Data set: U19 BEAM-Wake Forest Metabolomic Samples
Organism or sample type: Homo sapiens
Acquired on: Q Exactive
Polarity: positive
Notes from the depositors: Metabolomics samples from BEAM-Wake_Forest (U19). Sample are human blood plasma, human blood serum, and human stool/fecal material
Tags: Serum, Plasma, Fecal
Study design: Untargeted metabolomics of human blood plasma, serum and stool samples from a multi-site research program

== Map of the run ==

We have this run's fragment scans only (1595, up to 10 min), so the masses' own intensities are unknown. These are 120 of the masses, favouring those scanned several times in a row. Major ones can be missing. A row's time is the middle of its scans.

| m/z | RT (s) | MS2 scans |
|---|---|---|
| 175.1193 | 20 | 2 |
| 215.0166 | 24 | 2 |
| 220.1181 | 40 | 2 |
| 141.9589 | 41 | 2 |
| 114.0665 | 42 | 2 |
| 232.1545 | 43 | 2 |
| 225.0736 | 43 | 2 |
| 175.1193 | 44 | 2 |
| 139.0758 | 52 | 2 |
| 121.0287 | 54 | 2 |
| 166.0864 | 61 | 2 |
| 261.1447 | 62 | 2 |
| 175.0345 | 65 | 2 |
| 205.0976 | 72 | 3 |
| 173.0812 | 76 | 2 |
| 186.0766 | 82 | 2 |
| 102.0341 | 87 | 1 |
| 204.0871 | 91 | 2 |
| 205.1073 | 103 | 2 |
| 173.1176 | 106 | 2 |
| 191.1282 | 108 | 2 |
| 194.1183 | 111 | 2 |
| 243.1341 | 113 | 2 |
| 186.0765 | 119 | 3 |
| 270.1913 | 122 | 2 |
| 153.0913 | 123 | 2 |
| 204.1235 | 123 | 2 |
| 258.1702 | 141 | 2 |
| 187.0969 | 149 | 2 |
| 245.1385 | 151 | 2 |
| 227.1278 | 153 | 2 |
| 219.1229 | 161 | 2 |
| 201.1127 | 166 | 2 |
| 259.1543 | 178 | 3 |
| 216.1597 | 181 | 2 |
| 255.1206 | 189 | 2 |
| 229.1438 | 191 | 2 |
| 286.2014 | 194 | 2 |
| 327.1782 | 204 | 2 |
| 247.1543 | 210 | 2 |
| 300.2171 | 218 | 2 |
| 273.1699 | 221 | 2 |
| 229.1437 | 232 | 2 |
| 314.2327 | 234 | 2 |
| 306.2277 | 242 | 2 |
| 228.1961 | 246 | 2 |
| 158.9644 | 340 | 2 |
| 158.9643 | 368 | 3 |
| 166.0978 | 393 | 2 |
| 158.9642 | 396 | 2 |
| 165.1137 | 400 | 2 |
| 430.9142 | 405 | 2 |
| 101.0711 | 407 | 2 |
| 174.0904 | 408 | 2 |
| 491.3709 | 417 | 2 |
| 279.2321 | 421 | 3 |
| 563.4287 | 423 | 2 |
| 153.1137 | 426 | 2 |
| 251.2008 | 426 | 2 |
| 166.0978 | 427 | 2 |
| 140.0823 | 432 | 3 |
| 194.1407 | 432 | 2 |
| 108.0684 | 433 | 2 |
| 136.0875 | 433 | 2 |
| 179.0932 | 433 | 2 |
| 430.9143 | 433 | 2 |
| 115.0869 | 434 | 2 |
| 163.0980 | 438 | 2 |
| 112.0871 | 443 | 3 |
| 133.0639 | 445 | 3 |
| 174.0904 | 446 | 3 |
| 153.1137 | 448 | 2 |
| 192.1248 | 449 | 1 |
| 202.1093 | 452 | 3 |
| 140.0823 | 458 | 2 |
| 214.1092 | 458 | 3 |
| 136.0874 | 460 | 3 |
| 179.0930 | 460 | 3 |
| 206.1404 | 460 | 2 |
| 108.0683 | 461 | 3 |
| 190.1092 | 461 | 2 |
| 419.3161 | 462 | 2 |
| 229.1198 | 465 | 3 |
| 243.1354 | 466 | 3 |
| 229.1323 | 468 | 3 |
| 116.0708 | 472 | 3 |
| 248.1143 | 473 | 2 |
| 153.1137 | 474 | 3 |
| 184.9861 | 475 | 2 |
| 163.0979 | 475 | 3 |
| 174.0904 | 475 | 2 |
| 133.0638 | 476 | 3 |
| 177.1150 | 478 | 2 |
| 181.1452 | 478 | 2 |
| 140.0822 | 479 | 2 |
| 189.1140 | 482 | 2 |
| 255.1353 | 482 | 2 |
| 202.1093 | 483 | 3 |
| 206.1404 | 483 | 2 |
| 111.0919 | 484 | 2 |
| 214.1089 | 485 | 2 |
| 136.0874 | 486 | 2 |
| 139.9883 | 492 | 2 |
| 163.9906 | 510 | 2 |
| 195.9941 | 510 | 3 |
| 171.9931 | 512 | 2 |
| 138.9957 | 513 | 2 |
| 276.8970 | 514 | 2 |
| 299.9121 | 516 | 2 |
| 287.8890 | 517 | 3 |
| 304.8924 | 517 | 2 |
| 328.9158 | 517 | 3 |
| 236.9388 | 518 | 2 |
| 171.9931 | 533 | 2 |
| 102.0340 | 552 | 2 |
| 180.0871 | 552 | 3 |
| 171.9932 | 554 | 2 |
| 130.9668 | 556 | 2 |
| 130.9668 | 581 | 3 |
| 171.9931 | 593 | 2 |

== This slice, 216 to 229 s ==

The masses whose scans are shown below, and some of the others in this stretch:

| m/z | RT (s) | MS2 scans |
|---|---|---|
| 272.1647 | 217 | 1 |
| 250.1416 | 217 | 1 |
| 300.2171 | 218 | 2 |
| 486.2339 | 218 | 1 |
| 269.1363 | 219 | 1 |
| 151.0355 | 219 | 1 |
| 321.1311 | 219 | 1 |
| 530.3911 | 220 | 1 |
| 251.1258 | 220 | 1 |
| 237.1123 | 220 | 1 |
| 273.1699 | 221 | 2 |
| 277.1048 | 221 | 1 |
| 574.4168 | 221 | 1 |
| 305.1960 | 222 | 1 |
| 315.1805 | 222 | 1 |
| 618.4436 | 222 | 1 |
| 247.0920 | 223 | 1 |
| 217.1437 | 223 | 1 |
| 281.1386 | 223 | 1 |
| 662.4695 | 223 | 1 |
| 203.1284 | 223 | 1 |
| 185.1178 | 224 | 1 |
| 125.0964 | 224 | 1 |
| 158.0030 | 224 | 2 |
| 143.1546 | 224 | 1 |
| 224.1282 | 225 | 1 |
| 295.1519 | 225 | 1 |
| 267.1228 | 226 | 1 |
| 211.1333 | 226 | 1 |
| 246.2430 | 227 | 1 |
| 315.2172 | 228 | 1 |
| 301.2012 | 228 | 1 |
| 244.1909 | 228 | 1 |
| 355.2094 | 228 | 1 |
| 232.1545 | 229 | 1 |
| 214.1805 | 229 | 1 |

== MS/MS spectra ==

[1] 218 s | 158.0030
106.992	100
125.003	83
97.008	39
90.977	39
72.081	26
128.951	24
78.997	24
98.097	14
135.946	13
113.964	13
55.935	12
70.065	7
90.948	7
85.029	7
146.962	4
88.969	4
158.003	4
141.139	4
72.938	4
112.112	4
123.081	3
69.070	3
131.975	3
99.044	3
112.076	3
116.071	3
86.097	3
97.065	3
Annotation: Fragments with one fitting formula: 85.029 C4H5O2+.

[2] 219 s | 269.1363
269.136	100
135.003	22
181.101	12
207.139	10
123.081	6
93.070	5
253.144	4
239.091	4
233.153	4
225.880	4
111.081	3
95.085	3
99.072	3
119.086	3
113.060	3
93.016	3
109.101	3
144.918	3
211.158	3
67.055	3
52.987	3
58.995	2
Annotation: Fragments with one fitting formula: 119.086 C9H11+, 113.060 C6H9O2+, 111.081 C7H11O+, 109.101 C8H13+, 95.085 C7H11+, 93.070 C7H9+, 67.055 C5H7+.

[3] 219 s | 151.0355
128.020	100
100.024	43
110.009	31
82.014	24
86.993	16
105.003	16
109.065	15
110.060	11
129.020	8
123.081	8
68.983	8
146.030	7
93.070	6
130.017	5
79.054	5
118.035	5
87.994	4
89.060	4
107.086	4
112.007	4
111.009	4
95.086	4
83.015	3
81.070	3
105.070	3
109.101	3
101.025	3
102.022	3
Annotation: Likely magnesium adduct ion: MgC5H7N2O2+. Estimated probability 0.79.

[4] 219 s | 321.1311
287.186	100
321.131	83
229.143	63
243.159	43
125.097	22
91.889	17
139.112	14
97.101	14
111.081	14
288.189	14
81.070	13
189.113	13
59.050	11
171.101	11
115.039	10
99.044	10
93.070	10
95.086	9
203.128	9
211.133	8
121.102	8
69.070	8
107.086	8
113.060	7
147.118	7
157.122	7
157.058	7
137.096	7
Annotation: Best ion formula, uncertain: C12H26KO7+. Another ion of the same compound would help confirm this. Estimated probability 0.85.
Assigned peaks:
  m/z 59.050 C3H7O+
  m/z 69.070 C5H9+
  m/z 81.070 C6H9+
  m/z 93.070 C7H9+
  m/z 95.086 C7H11+
  m/z 97.101 C7H13+
  m/z 99.044 C5H7O2+
  m/z 107.086 C8H11+
  m/z 111.081 C7H11O+
  m/z 113.060 C6H9O2+
  m/z 115.039 C5H7O3+
  m/z 121.102 C9H13+
  m/z 125.097 C8H13O+
  m/z 137.096 C9H13O+
  m/z 139.112 C9H15O+
  m/z 147.118 C11H15+
  m/z 157.122 C9H17O2+
  m/z 171.101 C9H15O3+
  m/z 189.113 C9H17O4+
  m/z 203.128 C10H19O4+
  m/z 211.133 C12H19O3+
  m/z 229.143 C12H21O4+
  m/z 321.131 C12H26KO7+ (precursor)

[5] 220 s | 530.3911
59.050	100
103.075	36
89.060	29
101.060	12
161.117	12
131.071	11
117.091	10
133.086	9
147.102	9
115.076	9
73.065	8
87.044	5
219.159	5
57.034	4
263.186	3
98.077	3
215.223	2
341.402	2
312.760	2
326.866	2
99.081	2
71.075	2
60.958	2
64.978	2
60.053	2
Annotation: Best ion formula, uncertain: C25H56NO10+. Estimated probability 0.60.
Assigned peaks:
  m/z 57.034 C3H5O+
  m/z 59.050 C3H7O+
  m/z 73.065 C4H9O+
  m/z 87.044 C4H7O2+
  m/z 89.060 C4H9O2+
  m/z 101.060 C5H9O2+
  m/z 103.075 C5H11O2+
  m/z 115.076 C6H11O2+
  m/z 117.091 C6H13O2+
  m/z 131.071 C6H11O3+
  m/z 133.086 C6H13O3+
  m/z 147.102 C7H15O3+
  m/z 161.117 C8H17O3+
  m/z 219.159 C11H23O4+
Possible structures for C25H52O10 [M+NH4]+ (probability):
  0.44 CCCCCCOCCOCCOCCOCCOCCOCCOCCOCCOCCOC
  0.56 something else

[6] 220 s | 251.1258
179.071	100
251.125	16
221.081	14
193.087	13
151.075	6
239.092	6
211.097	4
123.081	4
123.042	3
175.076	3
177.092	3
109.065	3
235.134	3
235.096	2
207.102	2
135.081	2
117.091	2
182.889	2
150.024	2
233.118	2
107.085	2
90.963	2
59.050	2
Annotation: Best ion formula, uncertain: C12H20NaO4+. Another ion of the same compound would help confirm this.

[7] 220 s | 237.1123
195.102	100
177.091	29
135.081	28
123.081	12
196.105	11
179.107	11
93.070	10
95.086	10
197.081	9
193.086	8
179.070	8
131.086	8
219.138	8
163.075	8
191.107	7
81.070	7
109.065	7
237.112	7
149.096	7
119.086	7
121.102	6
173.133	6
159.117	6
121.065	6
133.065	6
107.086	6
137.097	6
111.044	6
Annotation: The ion is C13H17O4+. Estimated probability 0.99.
Assigned peaks:
  m/z 81.070 C6H9+ (loss of C7H8O4)
  m/z 93.070 C7H9+ (loss of C6H8O4)
  m/z 95.086 C7H11+ (loss of C6H6O4)
  m/z 107.086 C8H11+ (loss of C5H6O4)
  m/z 109.065 C7H9O+ (loss of C6H8O3)
  m/z 111.044 C6H7O2+ (loss of C7H10O2)
  m/z 119.086 C9H11+ (loss of C4H6O4)
  m/z 121.065 C8H9O+ (loss of C5H8O3)
  m/z 121.102 C9H13+ (loss of C4H4O4)
  m/z 123.081 C8H11O+ (loss of C5H6O3)
  m/z 131.086 C10H11+ (loss of C3H6O4)
  m/z 133.065 C9H9O+ (loss of C4H8O3)
  m/z 135.081 C9H11O+ (loss of C4H6O3)
  m/z 137.097 C9H13O+ (loss of C4H4O3)
  m/z 149.096 C10H13O+ (loss of C3H4O3)
  m/z 159.117 C12H15+ (loss of CH2O4)
  m/z 163.075 C10H11O2+ (loss of C3H6O2)
  m/z 177.091 C11H13O2+ (loss of C2H4O2)
  m/z 179.070 C10H11O3+ (loss of C3H6O)
  m/z 179.107 C11H15O2+ (loss of C2H2O2)
  m/z 191.107 C12H15O2+ (loss of CH2O2)
  m/z 193.086 C11H13O3+ (loss of C2H4O)
  m/z 195.102 C11H15O3+ (loss of C2H2O)
  m/z 197.081 C10H13O4+ (loss of C3H4)
  m/z 237.112 C13H17O4+ (precursor)

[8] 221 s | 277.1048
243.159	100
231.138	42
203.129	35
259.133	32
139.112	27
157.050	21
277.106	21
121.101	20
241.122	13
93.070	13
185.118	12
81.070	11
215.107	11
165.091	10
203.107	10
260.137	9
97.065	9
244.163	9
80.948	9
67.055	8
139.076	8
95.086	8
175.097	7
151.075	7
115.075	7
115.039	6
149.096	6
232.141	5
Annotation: Best ion formula, uncertain: C13H18NaO5+. Another ion of the same compound would help confirm this. Some main peaks are unassigned, so the spectrum may be mixed.

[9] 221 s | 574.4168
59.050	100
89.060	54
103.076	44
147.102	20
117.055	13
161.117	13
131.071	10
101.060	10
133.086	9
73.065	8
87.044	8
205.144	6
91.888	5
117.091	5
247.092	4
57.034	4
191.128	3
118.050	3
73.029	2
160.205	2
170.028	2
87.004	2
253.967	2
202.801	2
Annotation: Likely formula C27H56O11 ([M+NH4]+, ion C27H60NO11+). Estimated probability 0.95. Likely class: Organooxygen compounds.
Assigned peaks:
  m/z 59.050 C3H7O+
  m/z 73.065 C4H9O+
  m/z 87.044 C4H7O2+
  m/z 89.060 C4H9O2+
  m/z 101.060 C5H9O2+
  m/z 103.076 C5H11O2+
  m/z 117.055 C5H9O3+
  m/z 117.091 C6H13O2+
  m/z 131.071 C6H11O3+
  m/z 133.086 C6H13O3+
  m/z 147.102 C7H15O3+
  m/z 161.117 C8H17O3+
  m/z 205.144 C10H21O4+

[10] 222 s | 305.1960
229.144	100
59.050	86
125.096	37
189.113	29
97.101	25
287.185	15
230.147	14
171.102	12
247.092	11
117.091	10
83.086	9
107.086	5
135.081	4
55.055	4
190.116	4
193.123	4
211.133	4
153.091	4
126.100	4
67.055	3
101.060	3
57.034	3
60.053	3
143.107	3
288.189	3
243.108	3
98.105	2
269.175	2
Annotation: Likely formula C15H28O6 ([M+H]+, ion C15H29O6+). Estimated probability 0.98.
Assigned peaks:
  m/z 55.055 C4H7+
  m/z 59.050 C3H7O+
  m/z 83.086 C6H11+
  m/z 97.101 C7H13+
  m/z 107.086 C8H11+
  m/z 117.091 C6H13O2+ (loss of C9H16O4)
  m/z 125.096 C8H13O+ (loss of C7H16O5)
  m/z 135.081 C9H11O+
  m/z 171.102 C9H15O3+ (loss of C6H14O3)
  m/z 189.113 C9H17O4+ (loss of C6H12O2)
  m/z 229.144 C12H21O4+ (loss of C3H8O2)
  m/z 287.185 C15H27O5+ (loss of H2O)
Possible structures for C15H28O6 [M+H]+ (probability):
  0.05 9-[2-(2-hydroxypropoxy)propoxy]-9-oxononanoic acid, CC(O)COC(C)COC(=O)CCCCCCCC(=O)O
  0.04 bis(3-hydroxypropyl) nonanedioate, O=C(CCCCCCCC(=O)OCCCO)OCCCO
  0.03 bis(2-hydroxypropyl) nonanedioate, CC(O)COC(=O)CCCCCCCC(=O)OCC(C)O
  0.88 something else

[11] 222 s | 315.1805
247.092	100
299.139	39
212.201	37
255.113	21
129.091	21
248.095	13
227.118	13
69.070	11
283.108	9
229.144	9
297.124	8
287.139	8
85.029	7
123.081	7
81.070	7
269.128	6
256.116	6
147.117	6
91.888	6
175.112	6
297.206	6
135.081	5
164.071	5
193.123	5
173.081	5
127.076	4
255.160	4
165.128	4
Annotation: Fragments with one fitting formula: 147.117 C11H15+, 135.081 C9H11O+, 129.091 C7H13O2+, 123.081 C8H11O+, 85.029 C4H5O2+, 81.070 C6H9+, 69.070 C5H9+.

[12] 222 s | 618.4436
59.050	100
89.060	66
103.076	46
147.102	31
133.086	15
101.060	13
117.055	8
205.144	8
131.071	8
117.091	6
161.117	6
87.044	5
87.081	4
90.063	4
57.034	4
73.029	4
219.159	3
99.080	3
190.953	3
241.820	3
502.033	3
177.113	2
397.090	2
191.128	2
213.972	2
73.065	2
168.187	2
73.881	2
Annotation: Likely formula C29H60O12 ([M+NH4]+, ion C29H64NO12+). Estimated probability 0.85. Likely class: Organooxygen compounds.
Assigned peaks:
  m/z 59.050 C3H7O+
  m/z 87.044 C4H7O2+
  m/z 87.081 C5H11O+
  m/z 89.060 C4H9O2+
  m/z 101.060 C5H9O2+
  m/z 103.076 C5H11O2+
  m/z 117.055 C5H9O3+
  m/z 117.091 C6H13O2+
  m/z 131.071 C6H11O3+
  m/z 133.086 C6H13O3+
  m/z 147.102 C7H15O3+
  m/z 161.117 C8H17O3+
  m/z 205.144 C10H21O4+
Possible structures for C29H60O12 [M+NH4]+ (probability):
  0.44 CCCCCCOCCOCCOCCOCCOCCOCCOCCOCCOCCOCCOCCOC
  0.56 something else

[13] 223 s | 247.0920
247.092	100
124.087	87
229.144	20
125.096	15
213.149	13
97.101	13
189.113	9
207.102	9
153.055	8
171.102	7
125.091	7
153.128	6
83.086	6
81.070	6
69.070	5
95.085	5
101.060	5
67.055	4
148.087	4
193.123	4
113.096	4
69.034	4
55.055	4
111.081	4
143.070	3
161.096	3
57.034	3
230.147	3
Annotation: Fragments with one fitting formula: 124.087 C6H10N3+, 101.060 C5H9O2+, 81.070 C6H9+, 69.070 C5H9+, 67.055 C5H7+.

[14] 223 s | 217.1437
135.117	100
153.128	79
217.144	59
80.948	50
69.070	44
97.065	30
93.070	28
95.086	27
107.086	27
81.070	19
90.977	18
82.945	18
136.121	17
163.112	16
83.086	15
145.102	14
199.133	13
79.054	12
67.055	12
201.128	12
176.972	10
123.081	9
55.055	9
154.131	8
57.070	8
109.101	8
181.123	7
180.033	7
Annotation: [M+H]+ of C11H20O4, probably Undecanedioic acid, O=C(O)CCCCCCCCCC(=O)O. Estimated probability 0.79. Likely class: Fatty Acyls.
Assigned peaks:
  m/z 55.055 C4H7+ (loss of C7H14O4)
  m/z 57.070 C4H9+ (loss of C7H12O4)
  m/z 67.055 C5H7+ (loss of C6H14O4)
  m/z 69.070 C5H9+ (loss of C6H12O4)
  m/z 79.054 C6H7+
  m/z 81.070 C6H9+ (loss of C5H12O4)
  m/z 83.086 C6H11+ (loss of C5H10O4)
  m/z 93.070 C7H9+
  m/z 95.086 C7H11+ (loss of C4H10O4)
  m/z 97.065 C6H9O+ (loss of C5H12O3)
  m/z 107.086 C8H11+
  m/z 109.101 C8H13+ (loss of C3H8O4)
  m/z 123.081 C8H11O+
  m/z 135.117 C10H15+
  m/z 145.102 C11H13+
  m/z 153.128 C10H17O+ (loss of CH2O2 + H2O)
  m/z 163.112 C11H15O+ (loss of 3 H2O)
  m/z 181.123 C11H17O2+ (loss of 2 H2O)
  m/z 199.133 C11H19O3+ (loss of H2O)
  m/z 217.144 C11H21O4+ (precursor)
Possible structures for C11H20O4 [M+H]+ (probability):
  0.79 Undecanedioic acid, O=C(O)CCCCCCCCCC(=O)O
  0.21 something else

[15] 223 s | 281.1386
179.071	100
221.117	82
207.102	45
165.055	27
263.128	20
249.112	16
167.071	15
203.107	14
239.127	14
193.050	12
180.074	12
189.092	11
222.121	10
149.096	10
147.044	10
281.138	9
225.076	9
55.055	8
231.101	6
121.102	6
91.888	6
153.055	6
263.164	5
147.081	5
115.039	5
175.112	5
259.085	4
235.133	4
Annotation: The ion is C15H21O5+. Estimated probability 1.00.
Assigned peaks:
  m/z 55.055 C4H7+
  m/z 115.039 C5H7O3+ (loss of C10H14O2)
  m/z 121.102 C9H13+ (loss of C6H8O5)
  m/z 147.044 C9H7O2+ (loss of C6H14O3)
  m/z 147.081 C10H11O+ (loss of C5H10O4)
  m/z 149.096 C10H13O+ (loss of C5H8O4)
  m/z 153.055 C8H9O3+ (loss of C7H12O2)
  m/z 165.055 C9H9O3+ (loss of C6H12O2)
  m/z 167.071 C9H11O3+ (loss of C6H10O2)
  m/z 175.112 C12H15O+ (loss of C3H6O4)
  m/z 179.071 C10H11O3+ (loss of C5H10O2)
  m/z 189.092 C12H13O2+ (loss of C3H8O3)
  m/z 193.050 C10H9O4+ (loss of C5H12O)
  m/z 203.107 C13H15O2+ (loss of C2H6O3)
  m/z 207.102 C12H15O3+ (loss of C3H6O2)
  m/z 221.117 C13H17O3+ (loss of C2H4O2)
  m/z 225.076 C11H13O5+ (loss of C4H8)
  m/z 231.101 C14H15O3+
  m/z 239.127 C13H19O4+ (loss of C2H2O)
  m/z 249.112 C14H17O4+ (loss of CH4O)
  m/z 263.128 C15H19O4+ (loss of H2O)
  m/z 281.138 C15H21O5+ (precursor)

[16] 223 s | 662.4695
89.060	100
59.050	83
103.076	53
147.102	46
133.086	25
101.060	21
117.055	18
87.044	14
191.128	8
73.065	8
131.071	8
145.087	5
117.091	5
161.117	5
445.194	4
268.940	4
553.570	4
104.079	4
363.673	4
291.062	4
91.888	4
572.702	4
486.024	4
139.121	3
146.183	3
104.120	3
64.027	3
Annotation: Best ion formula, uncertain: C31H68NO13+. Estimated probability 0.81. Likely class: Organooxygen compounds.
Assigned peaks:
  m/z 59.050 C3H7O+
  m/z 73.065 C4H9O+
  m/z 87.044 C4H7O2+
  m/z 89.060 C4H9O2+
  m/z 101.060 C5H9O2+
  m/z 103.076 C5H11O2+
  m/z 117.055 C5H9O3+
  m/z 117.091 C6H13O2+
  m/z 131.071 C6H11O3+
  m/z 133.086 C6H13O3+
  m/z 145.087 C7H13O3+
  m/z 147.102 C7H15O3+
  m/z 161.117 C8H17O3+
  m/z 191.128 C9H19O4+
Possible structures for C31H64O13 [M+NH4]+ (probability):
  0.49 CCCCCCOCCOCCOCCOCCOCCOCCOCCOCCOCCOCCOCCOCCOC
  0.51 something else

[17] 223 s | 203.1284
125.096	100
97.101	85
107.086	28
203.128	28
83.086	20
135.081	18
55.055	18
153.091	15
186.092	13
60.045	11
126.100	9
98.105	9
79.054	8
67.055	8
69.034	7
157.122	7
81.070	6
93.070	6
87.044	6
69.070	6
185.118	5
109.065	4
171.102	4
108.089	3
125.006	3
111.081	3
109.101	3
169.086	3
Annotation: Tentatively COC(=O)CCCCCCCC(=O)O (C10H18O4, [M+H]+). Estimated probability 0.65.
Assigned peaks:
  m/z 55.055 C4H7+ (loss of C6H12O4)
  m/z 67.055 C5H7+ (loss of C5H12O4)
  m/z 69.034 C4H5O+ (loss of C6H14O3)
  m/z 69.070 C5H9+ (loss of C5H10O4)
  m/z 79.054 C6H7+
  m/z 81.070 C6H9+ (loss of C4H10O4)
  m/z 83.086 C6H11+ (loss of C4H8O4)
  m/z 87.044 C4H7O2+ (loss of C6H12O2)
  m/z 93.070 C7H9+
  m/z 97.101 C7H13+ (loss of C3H6O4)
  m/z 107.086 C8H11+
  m/z 109.065 C7H9O+
  m/z 125.096 C8H13O+ (loss of C2H6O3)
  m/z 135.081 C9H11O+
  m/z 153.091 C9H13O2+
  m/z 157.122 C9H17O2+ (loss of CH2O2)
  m/z 185.118 C10H17O3+ (loss of H2O)
  m/z 203.128 C10H19O4+ (precursor)
Possible structures for C10H18O4 [M+H]+ (probability):
  0.65 COC(=O)CCCCCCCC(=O)O
  0.09 Sebacic acid, O=C(O)CCCCCCCCC(=O)O
  0.26 something else

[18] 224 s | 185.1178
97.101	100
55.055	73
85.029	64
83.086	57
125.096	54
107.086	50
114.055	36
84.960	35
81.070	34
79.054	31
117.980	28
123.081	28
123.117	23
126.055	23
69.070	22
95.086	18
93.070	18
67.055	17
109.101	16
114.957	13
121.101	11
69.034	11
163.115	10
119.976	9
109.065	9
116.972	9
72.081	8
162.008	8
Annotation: Comes out with scan 17, and together they fit one molecule, C10H18O4, as [M+H]+ there and [M+H-H2O]+ here. That would make the ion C10H17O3+.
Assigned peaks:
  m/z 55.055 C4H7+ (loss of C6H10O3)
  m/z 67.055 C5H7+ (loss of C5H10O3)
  m/z 69.034 C4H5O+ (loss of C6H12O2)
  m/z 69.070 C5H9+ (loss of C5H8O3)
  m/z 79.054 C6H7+ (loss of C4H10O3)
  m/z 81.070 C6H9+ (loss of C4H8O3)
  m/z 83.086 C6H11+ (loss of C4H6O3)
  m/z 85.029 C4H5O2+ (loss of C6H12O)
  m/z 93.070 C7H9+ (loss of C3H8O3)
  m/z 95.086 C7H11+ (loss of C3H6O3)
  m/z 97.101 C7H13+ (loss of C3H4O3)
  m/z 107.086 C8H11+ (loss of C2H6O3)
  m/z 109.065 C7H9O+ (loss of C3H8O2)
  m/z 109.101 C8H13+ (loss of C2H4O3)
  m/z 121.101 C9H13+ (loss of CH2O2 + H2O)
  m/z 123.081 C8H11O+ (loss of C2H6O2)
  m/z 123.117 C9H15+ (loss of CH2O3)
  m/z 125.096 C8H13O+ (loss of C2H4O2)
Possible structures for C10H16O3 [M+H]+ (probability):
  0.11 1-Acetylcyclohexyl acetate, CC(=O)OC1(C(C)=O)CCCCC1
  0.89 something else

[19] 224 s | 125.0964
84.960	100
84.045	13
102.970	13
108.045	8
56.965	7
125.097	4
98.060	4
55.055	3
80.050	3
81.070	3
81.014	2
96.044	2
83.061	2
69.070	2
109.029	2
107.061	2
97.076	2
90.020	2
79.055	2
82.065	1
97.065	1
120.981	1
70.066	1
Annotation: Best ion formula, uncertain: C8H13O+. This scan alone may not settle the call. Some main peaks are unassigned, so the spectrum may be mixed.

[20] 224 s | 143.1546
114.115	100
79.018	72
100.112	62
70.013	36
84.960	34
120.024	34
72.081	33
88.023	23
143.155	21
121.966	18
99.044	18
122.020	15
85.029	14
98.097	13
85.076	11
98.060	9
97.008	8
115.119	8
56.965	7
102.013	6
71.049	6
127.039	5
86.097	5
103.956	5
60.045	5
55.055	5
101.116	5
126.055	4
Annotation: Likely formula C8H18N2 ([M+H]+, ion C8H19N2+). Some main peaks are unassigned, so the spectrum may be mixed.

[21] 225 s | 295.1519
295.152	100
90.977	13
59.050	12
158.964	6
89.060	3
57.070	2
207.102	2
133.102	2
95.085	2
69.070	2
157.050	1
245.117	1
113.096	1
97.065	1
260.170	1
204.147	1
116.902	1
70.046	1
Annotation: The ion is C14H24NaO5+. Another ion of the same compound would help confirm this. Estimated probability 0.95.
Assigned peaks:
  m/z 57.070 C4H9+
  m/z 59.050 C3H7O+
  m/z 69.070 C5H9+
  m/z 89.060 C4H9O2+
  m/z 95.085 C7H11+
  m/z 97.065 C6H9O+ (loss of C8H15NaO4)
  m/z 113.096 C7H13O+ (loss of C7H11NaO4)
  m/z 133.102 C10H13+
  m/z 157.050 C7H9O4+ (loss of C7H15NaO)
  m/z 207.102 C12H15O3+
  m/z 295.152 C14H24NaO5+ (precursor)

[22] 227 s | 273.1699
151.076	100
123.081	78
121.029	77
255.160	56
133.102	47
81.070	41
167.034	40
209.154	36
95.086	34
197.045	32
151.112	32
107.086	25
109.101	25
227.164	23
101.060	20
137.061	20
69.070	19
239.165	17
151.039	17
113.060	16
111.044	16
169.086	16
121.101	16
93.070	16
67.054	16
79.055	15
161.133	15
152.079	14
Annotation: Best ion formula, uncertain: C14H25O5+. Estimated probability 0.59.
Assigned peaks:
  m/z 67.054 C5H7+
  m/z 69.070 C5H9+
  m/z 79.055 C6H7+ (loss of C8H18O5)
  m/z 81.070 C6H9+ (loss of C8H16O5)
  m/z 93.070 C7H9+ (loss of C7H16O5)
  m/z 95.086 C7H11+ (loss of C7H14O5)
  m/z 101.060 C5H9O2+ (loss of C9H16O3)
  m/z 107.086 C8H11+ (loss of C6H14O5)
  m/z 109.101 C8H13+ (loss of C6H12O5)
  m/z 111.044 C6H7O2+ (loss of C8H18O3)
  m/z 113.060 C6H9O2+ (loss of C8H16O3)
  m/z 121.029 C7H5O2+
  m/z 121.101 C9H13+ (loss of C5H12O5)
  m/z 123.081 C8H11O+ (loss of C6H14O4)
  m/z 133.102 C10H13+
  m/z 137.061 C8H9O2+
  m/z 151.112 C10H15O+ (loss of C4H10O4)
  m/z 161.133 C12H17+
  m/z 169.086 C9H13O3+ (loss of C5H12O2)
  m/z 209.154 C13H21O2+ (loss of CH2O2 + H2O)
  m/z 227.164 C13H23O3+ (loss of CH2O2)
  m/z 255.160 C14H23O4+ (loss of H2O)

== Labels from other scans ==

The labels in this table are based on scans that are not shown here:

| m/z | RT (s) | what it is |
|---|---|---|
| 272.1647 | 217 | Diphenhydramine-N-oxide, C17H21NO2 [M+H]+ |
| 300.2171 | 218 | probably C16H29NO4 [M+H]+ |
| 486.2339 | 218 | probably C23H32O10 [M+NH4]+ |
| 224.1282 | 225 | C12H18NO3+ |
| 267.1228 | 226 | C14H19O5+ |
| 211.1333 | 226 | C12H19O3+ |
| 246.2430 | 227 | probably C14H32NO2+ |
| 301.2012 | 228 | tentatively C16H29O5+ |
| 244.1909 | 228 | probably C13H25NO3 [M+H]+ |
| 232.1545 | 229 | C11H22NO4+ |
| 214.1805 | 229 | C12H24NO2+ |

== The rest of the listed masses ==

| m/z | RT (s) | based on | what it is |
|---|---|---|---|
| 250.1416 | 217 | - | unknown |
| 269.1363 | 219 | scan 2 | unknown |
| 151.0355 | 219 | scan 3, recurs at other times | probably a magnesium adduct ion (perhaps background, or a peak's tail) |
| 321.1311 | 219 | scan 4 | tentatively C12H26KO7+ |
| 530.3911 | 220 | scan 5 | tentatively C25H56NO10+ |
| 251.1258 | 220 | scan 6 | tentatively C12H20NaO4+ |
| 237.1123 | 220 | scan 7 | C13H17O4+ |
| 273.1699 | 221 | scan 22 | tentatively C14H25O5+ |
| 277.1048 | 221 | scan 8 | tentatively C13H18NaO5+ (the spectrum may be mixed) |
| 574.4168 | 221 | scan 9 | probably C27H56O11 [M+NH4]+ |
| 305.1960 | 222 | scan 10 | probably C15H28O6 [M+H]+ |
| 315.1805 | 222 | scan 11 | unknown |
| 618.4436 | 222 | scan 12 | probably C29H60O12 [M+NH4]+ |
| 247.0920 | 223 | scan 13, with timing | probably [M+2Na-H]+ of the molecule that gives 203.1284 (tentatively COC(=O)CCCCCCCC(=O)O) |
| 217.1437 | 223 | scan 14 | likely Undecanedioic acid, C11H20O4 [M+H]+ |
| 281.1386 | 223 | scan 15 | C15H21O5+ |
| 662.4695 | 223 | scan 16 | tentatively C31H68NO13+ |
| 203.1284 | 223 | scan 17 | tentatively COC(=O)CCCCCCCC(=O)O, C10H18O4 [M+H]+ |
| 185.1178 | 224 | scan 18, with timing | probably [M+H-H2O]+ of the molecule that gives 203.1284 (tentatively COC(=O)CCCCCCCC(=O)O) |
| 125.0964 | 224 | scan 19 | tentatively C8H13O+ (the spectrum may be mixed) |
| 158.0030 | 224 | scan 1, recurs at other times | unknown (perhaps background, or a peak's tail) |
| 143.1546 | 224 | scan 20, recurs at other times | probably C8H18N2 [M+H]+ (the spectrum may be mixed) (perhaps background, or a peak's tail) |
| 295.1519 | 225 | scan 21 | probably C14H24NaO5+ |
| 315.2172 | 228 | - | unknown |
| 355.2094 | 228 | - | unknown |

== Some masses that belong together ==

- At 223 s, 3 masses probably come from one molecule, tentatively COC(=O)CCCCCCCC(=O)O (C10H18O4): 203.1284 [M+H]+, 185.1178 [M+H-H2O]+ and 247.0920 [M+2Na-H]+.